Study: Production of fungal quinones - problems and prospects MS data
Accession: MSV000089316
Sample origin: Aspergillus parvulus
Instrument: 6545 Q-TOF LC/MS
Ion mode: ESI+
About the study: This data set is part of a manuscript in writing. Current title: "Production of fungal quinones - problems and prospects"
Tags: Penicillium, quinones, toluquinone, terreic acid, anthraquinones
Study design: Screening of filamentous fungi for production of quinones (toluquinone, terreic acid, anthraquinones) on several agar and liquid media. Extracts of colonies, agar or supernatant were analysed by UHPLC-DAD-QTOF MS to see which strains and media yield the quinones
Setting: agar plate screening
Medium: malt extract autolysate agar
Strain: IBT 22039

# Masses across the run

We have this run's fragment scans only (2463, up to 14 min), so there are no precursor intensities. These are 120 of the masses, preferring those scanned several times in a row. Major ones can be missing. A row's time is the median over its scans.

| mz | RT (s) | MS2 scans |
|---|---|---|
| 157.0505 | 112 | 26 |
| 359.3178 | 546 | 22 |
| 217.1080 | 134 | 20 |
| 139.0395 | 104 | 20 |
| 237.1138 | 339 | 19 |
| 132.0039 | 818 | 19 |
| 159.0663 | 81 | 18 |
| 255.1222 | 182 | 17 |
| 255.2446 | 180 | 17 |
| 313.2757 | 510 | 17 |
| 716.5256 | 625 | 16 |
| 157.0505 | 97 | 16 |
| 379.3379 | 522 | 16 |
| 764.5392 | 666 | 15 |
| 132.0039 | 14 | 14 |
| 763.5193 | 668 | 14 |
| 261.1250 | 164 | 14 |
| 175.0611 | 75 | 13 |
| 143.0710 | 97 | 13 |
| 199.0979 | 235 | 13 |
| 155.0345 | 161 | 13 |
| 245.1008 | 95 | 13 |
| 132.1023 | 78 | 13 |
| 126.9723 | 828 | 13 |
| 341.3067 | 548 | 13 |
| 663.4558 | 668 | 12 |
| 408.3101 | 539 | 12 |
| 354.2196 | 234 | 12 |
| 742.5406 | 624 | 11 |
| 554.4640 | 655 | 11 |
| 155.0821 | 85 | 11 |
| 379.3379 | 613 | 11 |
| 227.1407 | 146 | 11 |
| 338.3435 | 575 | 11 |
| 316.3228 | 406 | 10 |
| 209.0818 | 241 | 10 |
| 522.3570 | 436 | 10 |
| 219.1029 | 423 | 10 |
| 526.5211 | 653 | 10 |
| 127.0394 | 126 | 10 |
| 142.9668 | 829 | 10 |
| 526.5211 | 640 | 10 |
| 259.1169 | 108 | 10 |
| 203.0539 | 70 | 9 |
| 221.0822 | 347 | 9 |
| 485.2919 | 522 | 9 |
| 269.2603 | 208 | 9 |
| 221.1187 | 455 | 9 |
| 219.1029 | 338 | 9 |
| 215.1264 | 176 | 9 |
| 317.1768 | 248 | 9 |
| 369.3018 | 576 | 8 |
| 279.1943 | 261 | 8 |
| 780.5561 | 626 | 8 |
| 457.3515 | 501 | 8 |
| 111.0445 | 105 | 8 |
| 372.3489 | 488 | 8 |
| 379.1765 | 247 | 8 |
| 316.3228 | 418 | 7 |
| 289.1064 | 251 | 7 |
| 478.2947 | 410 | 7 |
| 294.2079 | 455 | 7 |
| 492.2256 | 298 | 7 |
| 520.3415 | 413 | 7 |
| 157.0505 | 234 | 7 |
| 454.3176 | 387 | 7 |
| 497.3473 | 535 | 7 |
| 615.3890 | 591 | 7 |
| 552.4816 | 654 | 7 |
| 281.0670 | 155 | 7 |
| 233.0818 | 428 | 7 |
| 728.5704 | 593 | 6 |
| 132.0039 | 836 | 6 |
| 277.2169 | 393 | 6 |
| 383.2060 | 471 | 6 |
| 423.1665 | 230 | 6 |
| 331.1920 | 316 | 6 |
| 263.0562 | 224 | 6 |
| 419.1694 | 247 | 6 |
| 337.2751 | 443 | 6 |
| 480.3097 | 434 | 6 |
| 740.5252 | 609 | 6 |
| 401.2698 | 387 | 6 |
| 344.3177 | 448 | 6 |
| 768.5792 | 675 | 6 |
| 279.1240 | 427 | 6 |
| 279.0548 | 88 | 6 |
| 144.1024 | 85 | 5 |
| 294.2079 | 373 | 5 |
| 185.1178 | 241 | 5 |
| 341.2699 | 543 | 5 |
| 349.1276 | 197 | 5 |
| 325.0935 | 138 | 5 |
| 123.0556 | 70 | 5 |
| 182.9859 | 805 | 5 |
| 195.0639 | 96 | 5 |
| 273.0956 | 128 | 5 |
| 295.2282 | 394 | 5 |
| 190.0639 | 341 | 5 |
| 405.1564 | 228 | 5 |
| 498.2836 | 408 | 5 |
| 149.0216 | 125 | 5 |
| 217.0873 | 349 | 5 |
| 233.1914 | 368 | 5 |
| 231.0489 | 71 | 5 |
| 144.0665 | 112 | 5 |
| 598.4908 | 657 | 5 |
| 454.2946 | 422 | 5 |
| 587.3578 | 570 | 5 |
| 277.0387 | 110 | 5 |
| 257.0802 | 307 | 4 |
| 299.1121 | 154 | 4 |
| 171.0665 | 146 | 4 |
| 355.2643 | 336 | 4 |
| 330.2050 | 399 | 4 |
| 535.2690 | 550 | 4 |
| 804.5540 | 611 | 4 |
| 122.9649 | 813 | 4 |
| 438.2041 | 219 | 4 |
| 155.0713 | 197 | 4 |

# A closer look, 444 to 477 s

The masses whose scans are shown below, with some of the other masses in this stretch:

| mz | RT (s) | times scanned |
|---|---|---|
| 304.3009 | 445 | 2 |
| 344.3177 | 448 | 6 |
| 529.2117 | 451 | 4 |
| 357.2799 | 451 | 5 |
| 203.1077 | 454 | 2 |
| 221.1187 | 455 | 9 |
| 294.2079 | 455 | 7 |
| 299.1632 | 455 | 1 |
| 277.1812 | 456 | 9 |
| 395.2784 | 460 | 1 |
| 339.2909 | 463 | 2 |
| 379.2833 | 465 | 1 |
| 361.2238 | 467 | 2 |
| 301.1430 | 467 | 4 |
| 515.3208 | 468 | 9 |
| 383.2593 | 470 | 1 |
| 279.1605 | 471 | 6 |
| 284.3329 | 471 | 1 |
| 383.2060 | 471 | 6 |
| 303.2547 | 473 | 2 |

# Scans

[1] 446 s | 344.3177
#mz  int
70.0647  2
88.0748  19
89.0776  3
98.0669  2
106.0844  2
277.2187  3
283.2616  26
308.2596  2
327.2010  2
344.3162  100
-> Ranked ion formulas (unconfirmed): C20H42NO3+ 0.67. Top candidate: [M+H]+ of C20H41NO3. Under C20H42NO3+: fragments: 283.2616 C18H35O2+, 88.0748 C4H10NO+, 70.0647 C4H8N+.

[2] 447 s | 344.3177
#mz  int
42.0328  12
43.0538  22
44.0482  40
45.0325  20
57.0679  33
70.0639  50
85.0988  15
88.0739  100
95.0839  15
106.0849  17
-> Composition C20H42NO3+; not identified further. This scan alone may not settle the call. Some main peaks are unassigned, so the spectrum may be mixed.

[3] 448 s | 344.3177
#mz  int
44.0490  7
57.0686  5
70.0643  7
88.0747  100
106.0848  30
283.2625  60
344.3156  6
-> Tentatively N,N-bis(2-hydroxyethyl)hexadecanamide, CCCCCCCCCCCCCCCC(=O)N(CCO)CCO or a related isomer (C20H41NO3, [M+H]+). Confidence 0.65. Class: Fatty Acyls.
Annotated peaks:
  344.3156 precursor
  283.2625 C18H35O2+ loss of C2H7NO
  106.0848 C4H12NO2+
  88.0747 C4H10NO+
  70.0643 C4H8N+
  57.0686 C4H9+
  44.0490 C2H6N+

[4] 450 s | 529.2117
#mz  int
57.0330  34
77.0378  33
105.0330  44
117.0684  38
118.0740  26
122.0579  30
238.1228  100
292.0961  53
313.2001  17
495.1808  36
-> [M+Na]+ of C32H30N2O4; best candidate, uncertain: Asperphenamate, O=C(NC(COC(=O)C(Cc1ccccc1)NC(=O)c1ccccc1)Cc1ccccc1)c1ccccc1. Confidence 0.63. Class: Carboxylic acids and derivatives.
Annotated peaks:
  292.0961 C18H14NO3+
  117.0684 C9H9+
  105.0330 C7H5O+
  77.0378 C6H5+
  57.0330 C3H5O+
Chance of each structure for C32H30N2O4 [M+Na]+:
  Asperphenamate, O=C(NC(COC(=O)C(Cc1ccccc1)NC(=O)c1ccccc1)Cc1ccccc1)c1ccccc1 63%
  none of these 37%

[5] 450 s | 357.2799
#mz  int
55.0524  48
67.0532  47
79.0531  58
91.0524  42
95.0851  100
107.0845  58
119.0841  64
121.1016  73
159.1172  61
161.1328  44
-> Composition C24H37O2+; not identified further. Confidence 0.93.
Annotated peaks:
  119.0841 C9H11+
  107.0845 C8H11+
  95.0851 C7H11+
  79.0531 C6H7+
  67.0532 C5H7+

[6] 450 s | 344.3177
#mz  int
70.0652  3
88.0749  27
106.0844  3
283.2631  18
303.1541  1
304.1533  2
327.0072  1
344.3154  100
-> Tentatively N,N-bis(2-hydroxyethyl)hexadecanamide, CCCCCCCCCCCCCCCC(=O)N(CCO)CCO or a related isomer (C20H41NO3, [M+H]+). Confidence 0.55. Class: Fatty Acyls. This scan alone may not settle the call.
Annotated peaks:
  344.3154 precursor
  88.0749 C4H10NO+
  70.0652 C4H8N+

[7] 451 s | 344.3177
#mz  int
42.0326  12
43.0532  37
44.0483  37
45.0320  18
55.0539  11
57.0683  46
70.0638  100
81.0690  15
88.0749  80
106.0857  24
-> Tentatively N,N-bis(2-hydroxyethyl)hexadecanamide, CCCCCCCCCCCCCCCC(=O)N(CCO)CCO or a related isomer (C20H41NO3, [M+H]+). Confidence 0.60. Class: Fatty Acyls.
Annotated peaks:
  106.0857 C4H12NO2+
  88.0749 C4H10NO+
  81.0690 C6H9+
  70.0638 C4H8N+
  55.0539 C4H7+
  44.0483 C2H6N+
  43.0532 C3H7+
  42.0326 C2H4N+

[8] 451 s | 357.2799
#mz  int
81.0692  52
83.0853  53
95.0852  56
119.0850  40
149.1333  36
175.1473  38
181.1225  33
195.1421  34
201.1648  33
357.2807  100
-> By mass alone: 119.0850 C9H11+, 95.0852 C7H11+, 83.0853 C6H11+, 81.0692 C6H9+.

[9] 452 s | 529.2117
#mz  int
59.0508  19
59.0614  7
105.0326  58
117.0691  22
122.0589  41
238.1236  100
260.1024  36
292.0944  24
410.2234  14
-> [M+Na]+ of C32H30N2O4: Asperphenamate, O=C(NC(COC(=O)C(Cc1ccccc1)NC(=O)c1ccccc1)Cc1ccccc1)c1ccccc1. Confidence 0.95. Class: Carboxylic acids and derivatives.
Annotated peaks:
  410.2234 C29H30O2+•
  292.0944 C18H14NO3+
  260.1024 C16H15NNaO+
  122.0589 C7H8NO+
  117.0691 C9H9+
  105.0326 C7H5O+ benzoyl
Chance of each structure for C32H30N2O4 [M+Na]+:
  Asperphenamate, O=C(NC(COC(=O)C(Cc1ccccc1)NC(=O)c1ccccc1)Cc1ccccc1)c1ccccc1 95%
  none of these 5%

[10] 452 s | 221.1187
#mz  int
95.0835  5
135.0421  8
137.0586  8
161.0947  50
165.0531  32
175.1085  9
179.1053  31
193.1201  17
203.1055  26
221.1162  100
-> Composition C13H17O3+; not identified further. Confidence 1.00.
Annotated peaks:
  221.1162 precursor
  203.1055 C13H15O2+ loss of H2O
  193.1201 C12H17O2+ loss of CO
  179.1053 C11H15O2+ loss of C2H2O
  165.0531 C9H9O3+ loss of C4H8
  161.0947 C11H13O+ loss of C2H4O2
  137.0586 C8H9O2+ loss of C5H8O

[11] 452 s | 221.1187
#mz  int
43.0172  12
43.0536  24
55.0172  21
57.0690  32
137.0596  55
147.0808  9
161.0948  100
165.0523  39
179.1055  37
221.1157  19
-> C13H17O3+; most likely C13H16O3 as [M+H]+. No structure assigned. Confidence 0.78.
Annotated peaks:
  221.1157 precursor
  179.1055 C11H15O2+ loss of C2H2O
  161.0948 C11H13O+ loss of C2H4O2
  137.0596 C8H9O2+ loss of C5H8O
  57.0690 C4H9+
  55.0172 C3H3O+
  43.0536 C3H7+
  43.0172 C2H3O+
Chance of each structure for C13H16O3 [M+H]+:
  CC(=O)C=CC12OC1(C)C=CC(=O)C2(C)C 29%
  7-tert-butyl-1-oxaspiro[4.5]deca-6,9-diene-2,8-dione, CC(C)(C)C1=CC2(C=CC1=O)CCC(=O)O2 5%
  none of these 66%

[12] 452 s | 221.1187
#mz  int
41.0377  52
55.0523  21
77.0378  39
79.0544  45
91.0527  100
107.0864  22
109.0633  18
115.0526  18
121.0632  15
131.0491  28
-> Composition C13H17O3+; not identified further. Confidence 0.99.
Annotated peaks:
  131.0491 C9H7O+ loss of C4H10O2
  121.0632 C8H9O+
  115.0526 C9H7+
  109.0633 C7H9O+
  91.0527 C7H7+
  79.0544 C6H7+
  77.0378 C6H5+
  41.0377 C3H5+

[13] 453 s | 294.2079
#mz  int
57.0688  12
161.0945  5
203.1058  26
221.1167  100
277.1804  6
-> Composition C17H28NO3+; not identified further. Confidence 1.00. Class: Benzene and substituted derivatives.
Annotated peaks:
  221.1167 C13H17O3+ loss of C4H11N
  161.0945 C11H13O+
  57.0688 C4H9+

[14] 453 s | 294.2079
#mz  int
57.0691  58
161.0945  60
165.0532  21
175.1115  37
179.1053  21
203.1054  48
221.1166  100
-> Composition C17H28NO3+; not identified further. Confidence 1.00.
Annotated peaks:
  221.1166 C13H17O3+ loss of C4H11N
  179.1053 C11H15O2+
  175.1115 C12H15O+
  165.0532 C9H9O3+
  161.0945 C11H13O+
  57.0691 C4H9+

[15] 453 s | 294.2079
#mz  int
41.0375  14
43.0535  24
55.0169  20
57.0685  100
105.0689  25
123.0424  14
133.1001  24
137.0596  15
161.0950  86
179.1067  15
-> Composition C17H28NO3+; not identified further. Confidence 1.00.
Annotated peaks:
  161.0950 C11H13O+
  137.0596 C8H9O2+
  133.1001 C10H13+
  123.0424 C7H7O2+
  105.0689 C8H9+
  57.0685 C4H9+
  55.0169 C3H3O+
  43.0535 C3H7+
  41.0375 C3H5+

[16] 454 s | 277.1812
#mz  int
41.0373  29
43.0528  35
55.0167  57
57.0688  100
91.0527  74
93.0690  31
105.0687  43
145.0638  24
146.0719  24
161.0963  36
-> Composition C17H25O3+; not identified further. Confidence 0.98.
Annotated peaks:
  146.0719 C10H10O+•
  145.0638 C10H9O+
  105.0687 C8H9+
  93.0690 C7H9+
  91.0527 C7H7+
  57.0688 C4H9+
  55.0167 C3H3O+

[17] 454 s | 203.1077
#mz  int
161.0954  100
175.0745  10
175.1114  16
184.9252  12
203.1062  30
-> Comes out with scan 11, and the two masses fit one molecule, C13H16O3, as [M+H]+ there and [M+H-H2O]+ here. The ion is then C13H15O2+.
Annotated peaks:
  203.1062 precursor
  175.1114 C12H15O+ loss of CO
  175.0745 C11H11O2+ loss of C2H4
  161.0954 C11H13O+ loss of C2H2O

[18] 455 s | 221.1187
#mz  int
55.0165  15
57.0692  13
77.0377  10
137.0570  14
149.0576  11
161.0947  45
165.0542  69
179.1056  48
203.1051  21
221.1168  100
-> Composition C13H17O3+; not identified further. Confidence 1.00.
Annotated peaks:
  221.1168 precursor
  203.1051 C13H15O2+ loss of H2O
  179.1056 C11H15O2+ loss of C2H2O
  165.0542 C9H9O3+ loss of C4H8
  161.0947 C11H13O+ loss of C2H4O2
  77.0377 C6H5+
  57.0692 C4H9+
  55.0165 C3H3O+

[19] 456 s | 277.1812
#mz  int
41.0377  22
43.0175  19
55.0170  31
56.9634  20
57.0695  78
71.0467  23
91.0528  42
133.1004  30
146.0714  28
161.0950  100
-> C17H25O3+; most likely C17H24O3 as [M+H]+. No structure assigned. Confidence 0.77.
Annotated peaks:
  161.0950 C11H13O+
  146.0714 C10H10O+•
  133.1004 C10H13+
  91.0528 C7H7+
  57.0695 C4H9+
  55.0170 C3H3O+
  43.0175 C2H3O+
  41.0377 C3H5+

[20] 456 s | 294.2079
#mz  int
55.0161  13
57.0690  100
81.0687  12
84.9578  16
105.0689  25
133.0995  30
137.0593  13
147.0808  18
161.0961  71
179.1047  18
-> Appears at about the same time as scan 19, and the two masses fit one molecule, C17H24O3, as [M+H]+ there and [M+NH4]+ here. The ion is then C17H28NO3+.
Annotated peaks:
  179.1047 C11H15O2+
  137.0593 C8H9O2+
  133.0995 C10H13+
  105.0689 C8H9+
  81.0687 C6H9+
  57.0690 C4H9+

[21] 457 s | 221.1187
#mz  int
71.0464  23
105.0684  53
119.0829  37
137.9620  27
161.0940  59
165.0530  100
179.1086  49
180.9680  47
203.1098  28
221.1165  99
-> Composition C13H17O3+; not identified further.

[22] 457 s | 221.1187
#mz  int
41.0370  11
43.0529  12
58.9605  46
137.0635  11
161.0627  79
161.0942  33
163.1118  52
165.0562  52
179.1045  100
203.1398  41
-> Tentative composition C13H17O3+.

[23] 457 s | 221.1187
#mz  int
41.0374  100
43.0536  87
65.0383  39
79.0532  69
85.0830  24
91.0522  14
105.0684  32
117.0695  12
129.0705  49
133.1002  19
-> Composition C13H17O3+; not identified further. Confidence 0.93.
Annotated peaks:
  133.1002 C10H13+ loss of C3H4O3
  117.0695 C9H9+
  105.0684 C8H9+
  79.0532 C6H7+
  65.0383 C5H5+
  43.0536 C3H7+
  41.0374 C3H5+
Chance of each structure for C13H16O3 [M+H]+:
  Cicloxilic acid, O=C(O)C1CCCCC1(O)c1ccccc1 19%
  Ethyl 2-benzylacetoacetate, CCOC(=O)C(Cc1ccccc1)C(C)=O 10%
  none of these 71%

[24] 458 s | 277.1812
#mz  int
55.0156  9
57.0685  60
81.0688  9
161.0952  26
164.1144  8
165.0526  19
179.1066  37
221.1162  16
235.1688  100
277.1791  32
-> C17H25O3+; most likely C17H24O3 as [M+H]+. No structure assigned. This scan alone may not settle the call. Confidence 0.85.
Annotated peaks:
  277.1791 precursor
  235.1688 C15H23O2+ loss of C2H2O
  221.1162 C13H17O3+ loss of C4H8
  165.0526 C9H9O3+
  161.0952 C11H13O+
  81.0688 C6H9+
  57.0685 C4H9+

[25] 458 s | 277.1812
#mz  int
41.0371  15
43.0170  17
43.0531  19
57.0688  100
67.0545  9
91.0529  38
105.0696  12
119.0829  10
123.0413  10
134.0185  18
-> Composition C17H25O3+; not identified further. Confidence 0.95.
Annotated peaks:
  105.0696 C8H9+
  91.0529 C7H7+
  67.0545 C5H7+
  57.0688 C4H9+
  43.0531 C3H7+
  43.0170 C2H3O+

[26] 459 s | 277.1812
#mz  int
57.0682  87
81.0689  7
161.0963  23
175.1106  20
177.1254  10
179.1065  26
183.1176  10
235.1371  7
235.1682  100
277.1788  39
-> C17H25O3+; most likely C17H24O3 as [M+H]+. No structure assigned. This scan alone may not settle the call. Confidence 0.85.
Annotated peaks:
  277.1788 precursor
  235.1682 C15H23O2+ loss of C2H2O
  179.1065 C11H15O2+ loss of C6H10O
  177.1254 C12H17O+
  175.1106 C12H15O+
  81.0689 C6H9+

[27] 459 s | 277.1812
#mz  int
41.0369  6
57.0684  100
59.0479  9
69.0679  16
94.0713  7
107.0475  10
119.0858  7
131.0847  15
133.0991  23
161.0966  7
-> C17H25O3+; most likely C17H24O3 as [M+H]+. No structure assigned.

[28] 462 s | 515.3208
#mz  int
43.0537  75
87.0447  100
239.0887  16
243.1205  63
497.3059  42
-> Mass differences fit H2O to 497.3059. By mass alone: 43.0537 C3H7+.

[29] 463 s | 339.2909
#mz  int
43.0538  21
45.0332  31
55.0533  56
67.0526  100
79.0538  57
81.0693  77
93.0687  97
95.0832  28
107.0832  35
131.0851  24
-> Composition C21H39O3+; not identified further. Confidence 0.99.
Annotated peaks:
  131.0851 C10H11+
  93.0687 C7H9+
  81.0693 C6H9+
  79.0538 C6H7+
  55.0533 C4H7+
  45.0332 C2H5O+
  43.0538 C3H7+

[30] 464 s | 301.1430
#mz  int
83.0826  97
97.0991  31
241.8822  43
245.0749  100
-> Tentative composition C16H22NaO4+. This scan alone may not settle the call.

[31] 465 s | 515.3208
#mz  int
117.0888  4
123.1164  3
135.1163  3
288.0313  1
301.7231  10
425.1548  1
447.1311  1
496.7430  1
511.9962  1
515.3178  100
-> By mass alone: 135.1163 C10H15+, 123.1164 C9H15+.

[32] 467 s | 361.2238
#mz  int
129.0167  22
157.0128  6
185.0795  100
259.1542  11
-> Level 2: Tributyl citrate | C18H32O7 | [M+H]+ | CCCCOC(=O)CC(O)(CC(=O)OCCCC)C(=O)OCCCC No standard was run, so an isomer is possible. (Organic acids and derivatives / Carboxylic acids and derivatives).
Annotated peaks:
  185.0795 C9H13O4+
  157.0128 C6H5O5+
  129.0167 C5H5O4+

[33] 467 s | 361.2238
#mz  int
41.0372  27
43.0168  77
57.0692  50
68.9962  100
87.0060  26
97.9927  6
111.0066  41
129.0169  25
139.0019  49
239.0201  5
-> C18H33O7+; most likely C18H32O7 as [M+H]+. No structure assigned. Confidence 0.91. Class: Carboxylic acids and derivatives.
Annotated peaks:
  129.0169 C5H5O4+
  111.0066 C5H3O3+
  68.9962 C3HO2+
  57.0692 C4H9+
  43.0168 C2H3O+
Chance of each structure for C18H32O7 [M+H]+:
  Tributyl citrate, CCCCOC(=O)CC(O)(CC(=O)OCCCC)C(=O)OCCCC 26%
  tris(2-methylpropyl) 2-hydroxypropane-1,2,3-tricarboxylate, CC(C)COC(=O)CC(O)(CC(=O)OCC(C)C)C(=O)OCC(C)C 5%
  5-hexoxy-3-hexoxycarbonyl-3-hydroxy-5-oxopentanoic acid, CCCCCCOC(=O)CC(O)(CC(=O)O)C(=O)OCCCCCC 3%
  none of these 66%

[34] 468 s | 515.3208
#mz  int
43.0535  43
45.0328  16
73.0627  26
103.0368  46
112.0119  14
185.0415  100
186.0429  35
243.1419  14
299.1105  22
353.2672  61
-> By mass alone: 45.0328 C2H5O+, 43.0535 C3H7+.

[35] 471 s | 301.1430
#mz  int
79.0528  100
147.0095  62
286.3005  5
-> Composition C16H22NaO4+; not identified further. This scan alone may not settle the call. Confidence 0.96.
Annotated peaks:
  79.0528 C6H7+
Chance of each structure for C16H22O4 [M+Na]+:
  Dibutyl phthalate, CCCCOC(=O)c1ccccc1C(=O)OCCCC 25%
  none of these 75%

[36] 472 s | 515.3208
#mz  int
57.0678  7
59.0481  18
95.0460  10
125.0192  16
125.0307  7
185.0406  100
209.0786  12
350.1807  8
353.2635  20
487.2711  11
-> Mass differences fit C6H10O5 to 353.2635. By mass alone: 59.0481 C3H7O+.

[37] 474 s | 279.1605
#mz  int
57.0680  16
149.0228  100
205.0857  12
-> Likely Dibutyl phthalate, CCCCOC(=O)c1ccccc1C(=O)OCCCC or a close isomer (C16H22O4, [M+H]+). Confidence 0.80. Class: Benzene and substituted derivatives.
Annotated peaks:
  149.0228 C8H5O3+

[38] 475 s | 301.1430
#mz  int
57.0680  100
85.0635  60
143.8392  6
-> Elutes with scan 37, and together they fit one molecule, C16H22O4, as [M+H]+ there and [M+Na]+ here. So this ion is probably C16H22NaO4+.

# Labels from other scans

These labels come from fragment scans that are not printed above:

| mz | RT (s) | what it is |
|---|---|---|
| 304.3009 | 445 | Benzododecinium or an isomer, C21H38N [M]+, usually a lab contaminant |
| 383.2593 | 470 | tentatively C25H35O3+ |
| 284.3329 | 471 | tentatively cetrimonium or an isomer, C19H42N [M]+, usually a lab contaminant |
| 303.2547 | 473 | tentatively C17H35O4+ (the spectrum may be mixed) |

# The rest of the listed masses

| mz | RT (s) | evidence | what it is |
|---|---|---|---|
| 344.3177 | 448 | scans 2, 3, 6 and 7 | tentatively N,N-bis(2-hydroxyethyl)hexadecanamide or an isomer, C20H41NO3 [M+H]+, usually a lab contaminant |
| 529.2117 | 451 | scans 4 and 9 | Asperphenamate, C32H30N2O4 [M+Na]+ |
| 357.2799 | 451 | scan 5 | C24H37O2+ |
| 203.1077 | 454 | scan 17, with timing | probably [M+H-H2O]+ of the molecule that gives 221.1187 (C13H16O3) |
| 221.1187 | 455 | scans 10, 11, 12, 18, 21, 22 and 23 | probably C13H16O3 [M+H]+ |
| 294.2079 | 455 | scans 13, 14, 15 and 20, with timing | probably [M+NH4]+ of the molecule that gives 277.1812 (C17H24O3) |
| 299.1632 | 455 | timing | probably [M+Na]+ of the molecule that gives 277.1812 (C17H24O3) |
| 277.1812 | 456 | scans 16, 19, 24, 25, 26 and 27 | probably C17H24O3 [M+H]+ |
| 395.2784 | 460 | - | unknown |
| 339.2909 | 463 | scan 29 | C21H39O3+ |
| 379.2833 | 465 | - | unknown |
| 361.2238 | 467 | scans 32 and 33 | putatively Tributyl citrate, C18H32O7 [M+H]+, usually a lab contaminant |
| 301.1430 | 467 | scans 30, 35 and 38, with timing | probably [M+Na]+ of the molecule that gives 279.1605 (likely Dibutyl phthalate or an isomer), usually a lab contaminant |
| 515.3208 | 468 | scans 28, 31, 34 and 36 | unknown |
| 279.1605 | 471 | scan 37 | likely Dibutyl phthalate or an isomer, C16H22O4 [M+H]+, usually a lab contaminant |
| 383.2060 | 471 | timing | probably [M+Na]+ of the molecule that gives 361.2238 (putatively Tributyl citrate), usually a lab contaminant |

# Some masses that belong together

- At 455 s, 2 masses probably come from one molecule, C13H16O3: 221.1187 [M+H]+ and 203.1077 [M+H-H2O]+.
- At 456 s, 3 masses probably come from one molecule, C17H24O3: 277.1812 [M+H]+, 299.1632 [M+Na]+ and 294.2079 [M+NH4]+.
- At 467 s, 2 masses probably come from one molecule, putatively Tributyl citrate (C18H32O7), usually a lab contaminant: 361.2238 [M+H]+ and 383.2060 [M+Na]+.
- At 471 s, 2 masses probably come from one molecule, likely Dibutyl phthalate or an isomer (C16H22O4), usually a lab contaminant: 279.1605 [M+H]+ and 301.1430 [M+Na]+.